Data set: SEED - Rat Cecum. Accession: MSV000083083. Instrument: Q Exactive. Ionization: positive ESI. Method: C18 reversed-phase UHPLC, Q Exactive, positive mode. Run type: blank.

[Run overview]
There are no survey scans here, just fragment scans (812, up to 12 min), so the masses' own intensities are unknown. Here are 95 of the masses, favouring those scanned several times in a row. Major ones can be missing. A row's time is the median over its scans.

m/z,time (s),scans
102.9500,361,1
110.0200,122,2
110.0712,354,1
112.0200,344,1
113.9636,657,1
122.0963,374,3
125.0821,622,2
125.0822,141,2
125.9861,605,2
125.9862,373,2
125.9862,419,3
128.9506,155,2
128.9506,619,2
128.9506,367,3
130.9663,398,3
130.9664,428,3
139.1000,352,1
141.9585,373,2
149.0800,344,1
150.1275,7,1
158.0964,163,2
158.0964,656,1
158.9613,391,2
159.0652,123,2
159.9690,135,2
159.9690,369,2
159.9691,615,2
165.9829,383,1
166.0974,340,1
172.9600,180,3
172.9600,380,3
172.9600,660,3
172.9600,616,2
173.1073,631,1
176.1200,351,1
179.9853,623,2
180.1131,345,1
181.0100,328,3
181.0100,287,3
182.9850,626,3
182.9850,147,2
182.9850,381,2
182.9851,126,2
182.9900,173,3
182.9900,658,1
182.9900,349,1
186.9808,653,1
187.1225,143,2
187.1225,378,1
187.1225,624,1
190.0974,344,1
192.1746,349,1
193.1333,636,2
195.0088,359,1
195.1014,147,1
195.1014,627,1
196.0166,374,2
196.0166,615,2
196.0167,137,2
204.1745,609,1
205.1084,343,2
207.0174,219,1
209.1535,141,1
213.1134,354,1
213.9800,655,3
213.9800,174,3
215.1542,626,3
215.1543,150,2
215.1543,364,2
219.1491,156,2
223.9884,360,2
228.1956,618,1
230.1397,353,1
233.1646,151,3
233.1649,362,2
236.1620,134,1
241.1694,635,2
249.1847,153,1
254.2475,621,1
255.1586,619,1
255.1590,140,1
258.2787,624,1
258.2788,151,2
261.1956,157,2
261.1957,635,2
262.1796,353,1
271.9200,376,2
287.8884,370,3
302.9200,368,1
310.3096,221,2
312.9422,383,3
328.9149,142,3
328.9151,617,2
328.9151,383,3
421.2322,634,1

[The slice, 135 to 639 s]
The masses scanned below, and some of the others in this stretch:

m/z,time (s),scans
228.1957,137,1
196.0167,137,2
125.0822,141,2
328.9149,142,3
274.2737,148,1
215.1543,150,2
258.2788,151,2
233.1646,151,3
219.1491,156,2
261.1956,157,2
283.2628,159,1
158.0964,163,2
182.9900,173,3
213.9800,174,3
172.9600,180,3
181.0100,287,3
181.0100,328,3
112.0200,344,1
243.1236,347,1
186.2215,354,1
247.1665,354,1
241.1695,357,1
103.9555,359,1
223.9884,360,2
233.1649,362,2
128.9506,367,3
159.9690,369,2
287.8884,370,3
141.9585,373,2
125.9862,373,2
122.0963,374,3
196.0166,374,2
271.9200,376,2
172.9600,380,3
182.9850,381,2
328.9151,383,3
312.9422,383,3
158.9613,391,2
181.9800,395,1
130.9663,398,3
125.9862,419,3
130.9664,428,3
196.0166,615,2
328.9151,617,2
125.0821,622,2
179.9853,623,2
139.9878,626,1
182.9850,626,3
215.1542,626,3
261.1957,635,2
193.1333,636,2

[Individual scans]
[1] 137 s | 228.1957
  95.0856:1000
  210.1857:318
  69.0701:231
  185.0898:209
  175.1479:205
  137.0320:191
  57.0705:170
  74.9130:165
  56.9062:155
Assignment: Composition C13H26NO2+; not identified further. Confidence 0.98.
Peak formulas, by exact mass: 210.1857 = C13H24NO+ (H2O lost); 175.1479 = C13H19+ (2 H2O + NH3 lost); 95.0856 = C7H11+ (C6H15NO2 lost); 69.0701 = C5H9+ (C8H17NO2 lost); 57.0705 = C4H9+ (C9H17NO2 lost)

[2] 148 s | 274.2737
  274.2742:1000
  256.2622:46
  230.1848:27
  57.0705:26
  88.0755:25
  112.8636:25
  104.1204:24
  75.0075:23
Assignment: Composition C16H36NO2+; not identified further.

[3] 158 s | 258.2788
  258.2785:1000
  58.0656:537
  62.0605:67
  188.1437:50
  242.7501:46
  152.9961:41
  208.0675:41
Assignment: Composition C16H36NO+; not identified further. Confidence 0.96.
Peak formulas, by exact mass: 258.2785 = C16H36NO+ (precursor); 62.0605 = C2H8NO+ (C14H28 lost); 58.0656 = C3H8N+

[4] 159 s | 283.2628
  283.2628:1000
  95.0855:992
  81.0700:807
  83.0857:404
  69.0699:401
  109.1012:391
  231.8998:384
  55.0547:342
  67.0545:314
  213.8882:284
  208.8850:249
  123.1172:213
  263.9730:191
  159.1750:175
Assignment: Composition C18H35O2+; not identified further. Confidence 0.99.
Peak formulas, by exact mass: 283.2628 = C18H35O2+ (precursor); 159.1750 = C10H23O+ (C8H12O lost); 123.1172 = C9H15+ (C9H20O2 lost); 109.1012 = C8H13+ (C10H22O2 lost); 95.0855 = C7H11+ (C11H24O2 lost); 83.0857 = C6H11+; 81.0700 = C6H9+; 69.0699 = C5H9+; 67.0545 = C5H7+; 55.0547 = C4H7+

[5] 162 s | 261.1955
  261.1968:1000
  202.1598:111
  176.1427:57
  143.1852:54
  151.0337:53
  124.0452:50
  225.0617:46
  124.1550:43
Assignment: Composition C16H25N2O+; not identified further. This scan alone may not settle the call.

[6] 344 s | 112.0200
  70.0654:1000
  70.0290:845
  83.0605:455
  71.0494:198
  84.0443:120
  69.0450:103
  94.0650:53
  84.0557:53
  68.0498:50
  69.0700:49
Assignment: No annotation.

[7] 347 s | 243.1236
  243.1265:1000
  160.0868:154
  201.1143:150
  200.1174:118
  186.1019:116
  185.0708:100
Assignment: Likely formula C13H14N4O ([M+H]+, ion C13H15N4O+). Confidence 0.89.
Peak formulas, by exact mass: 243.1265 = C13H15N4O+ (precursor); 200.1174 = C12H14N3+ (HNCO lost); 186.1019 = C11H12N3+ (C2H3NO lost); 185.0708 = C11H9N2O+ (C2H6N2 lost); 160.0868 = C9H10N3+ (C4H5NO lost)

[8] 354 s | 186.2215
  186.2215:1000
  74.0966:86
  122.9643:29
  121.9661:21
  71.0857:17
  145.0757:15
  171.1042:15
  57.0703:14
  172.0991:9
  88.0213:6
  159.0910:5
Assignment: Composition C12H28N+; not identified further. Confidence 1.00. Class: Organonitrogen compounds.
Peak formulas, by exact mass: 186.2215 = C12H28N+ (precursor); 74.0966 = C4H12N+ (C8H16 lost); 71.0857 = C5H11+ (C7H17N lost); 57.0703 = C4H9+ (C8H19N lost)

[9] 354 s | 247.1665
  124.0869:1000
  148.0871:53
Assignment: Tentative composition C12H19N6+. Another ion of the same compound would help confirm this. Confidence 0.87.
Peak formulas, by exact mass: 148.0871 = C8H10N3+ (C4H9N3 lost); 124.0869 = C6H10N3+ (C6H9N3 lost)

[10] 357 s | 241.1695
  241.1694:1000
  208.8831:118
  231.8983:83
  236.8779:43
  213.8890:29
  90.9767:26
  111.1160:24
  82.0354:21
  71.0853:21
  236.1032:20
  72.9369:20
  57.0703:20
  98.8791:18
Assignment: No annotation.

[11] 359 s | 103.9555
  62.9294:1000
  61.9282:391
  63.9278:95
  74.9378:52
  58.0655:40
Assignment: Reads as inorganic or metal-containing ion. Confidence 0.80.

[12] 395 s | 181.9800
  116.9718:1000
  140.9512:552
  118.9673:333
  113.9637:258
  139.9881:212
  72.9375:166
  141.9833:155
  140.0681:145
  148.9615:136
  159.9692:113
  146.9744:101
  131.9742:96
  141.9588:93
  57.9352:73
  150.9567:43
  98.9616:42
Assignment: Reads as inorganic or metal-containing ion. Confidence 0.80.

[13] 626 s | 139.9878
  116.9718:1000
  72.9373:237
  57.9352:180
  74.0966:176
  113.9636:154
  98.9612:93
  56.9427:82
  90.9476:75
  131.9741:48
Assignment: Reads as inorganic or metal-containing ion. Confidence 0.80.

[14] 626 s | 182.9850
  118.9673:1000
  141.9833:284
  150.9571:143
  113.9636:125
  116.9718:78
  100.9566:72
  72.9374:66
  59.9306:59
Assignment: Reads as inorganic or metal-containing ion. Confidence 0.80.

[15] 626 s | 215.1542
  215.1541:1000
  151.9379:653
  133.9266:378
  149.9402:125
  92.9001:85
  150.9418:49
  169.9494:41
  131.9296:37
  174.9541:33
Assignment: Reads as inorganic or metal-containing ion. Confidence 0.80.

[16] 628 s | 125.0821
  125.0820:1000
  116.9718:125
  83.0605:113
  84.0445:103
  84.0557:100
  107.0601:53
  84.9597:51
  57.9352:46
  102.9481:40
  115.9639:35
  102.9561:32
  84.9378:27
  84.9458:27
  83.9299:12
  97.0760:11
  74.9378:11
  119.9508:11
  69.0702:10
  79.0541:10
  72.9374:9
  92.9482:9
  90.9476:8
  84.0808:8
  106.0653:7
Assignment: Tentative composition C5H9N4+.

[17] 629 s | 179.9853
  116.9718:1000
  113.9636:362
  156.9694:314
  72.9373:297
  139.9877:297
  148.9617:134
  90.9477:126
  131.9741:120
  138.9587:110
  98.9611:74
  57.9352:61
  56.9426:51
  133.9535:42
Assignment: Probably not a sample metabolite as such: iron adduct ion, FeC5H6N3O+. Confidence 0.97.

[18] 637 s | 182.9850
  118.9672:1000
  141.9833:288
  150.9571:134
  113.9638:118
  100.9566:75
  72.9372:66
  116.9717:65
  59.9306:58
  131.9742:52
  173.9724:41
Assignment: Reads as inorganic or metal-containing ion. Confidence 0.80.

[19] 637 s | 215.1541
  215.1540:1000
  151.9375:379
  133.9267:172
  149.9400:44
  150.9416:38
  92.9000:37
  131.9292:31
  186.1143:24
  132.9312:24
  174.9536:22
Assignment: Reads as inorganic or metal-containing ion. Confidence 0.80.

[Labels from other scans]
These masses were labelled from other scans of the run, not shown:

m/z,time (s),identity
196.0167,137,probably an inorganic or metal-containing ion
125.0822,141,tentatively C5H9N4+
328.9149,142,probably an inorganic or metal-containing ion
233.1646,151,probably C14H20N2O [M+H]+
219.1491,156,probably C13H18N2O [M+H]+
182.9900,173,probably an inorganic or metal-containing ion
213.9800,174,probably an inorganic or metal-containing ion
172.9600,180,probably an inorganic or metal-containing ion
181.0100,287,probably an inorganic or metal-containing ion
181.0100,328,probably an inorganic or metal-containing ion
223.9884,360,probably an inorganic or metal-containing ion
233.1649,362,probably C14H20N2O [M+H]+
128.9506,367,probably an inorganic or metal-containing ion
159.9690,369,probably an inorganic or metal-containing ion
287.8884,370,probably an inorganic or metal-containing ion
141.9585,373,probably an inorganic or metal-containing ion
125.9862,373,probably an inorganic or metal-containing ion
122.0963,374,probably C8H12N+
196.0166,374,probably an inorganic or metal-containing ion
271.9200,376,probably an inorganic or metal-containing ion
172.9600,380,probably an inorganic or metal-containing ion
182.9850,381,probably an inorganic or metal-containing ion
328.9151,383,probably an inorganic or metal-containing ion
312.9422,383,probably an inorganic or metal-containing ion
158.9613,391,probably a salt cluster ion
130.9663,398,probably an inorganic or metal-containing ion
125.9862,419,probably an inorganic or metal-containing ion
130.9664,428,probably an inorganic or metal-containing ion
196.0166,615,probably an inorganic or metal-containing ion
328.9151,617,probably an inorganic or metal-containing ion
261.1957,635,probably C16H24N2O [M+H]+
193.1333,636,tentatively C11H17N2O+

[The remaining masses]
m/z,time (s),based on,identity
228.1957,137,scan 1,C13H26NO2+
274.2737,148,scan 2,probably C16H36NO2+
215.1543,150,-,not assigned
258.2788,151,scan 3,C16H36NO+
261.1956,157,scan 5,probably C16H25N2O+
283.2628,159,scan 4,C18H35O2+
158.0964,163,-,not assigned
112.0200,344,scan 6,not assigned
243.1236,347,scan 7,probably C13H14N4O [M+H]+
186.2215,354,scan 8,C12H28N+
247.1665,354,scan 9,tentatively C12H19N6+
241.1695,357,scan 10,not assigned
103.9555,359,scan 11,probably an inorganic or metal-containing ion
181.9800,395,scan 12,probably an inorganic or metal-containing ion
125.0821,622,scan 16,tentatively C5H9N4+
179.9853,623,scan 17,probably an iron adduct ion
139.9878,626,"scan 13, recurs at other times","probably an inorganic or metal-containing ion (perhaps background, or a peak's tail)"
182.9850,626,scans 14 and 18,probably an inorganic or metal-containing ion
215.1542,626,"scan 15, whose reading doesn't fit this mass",not assigned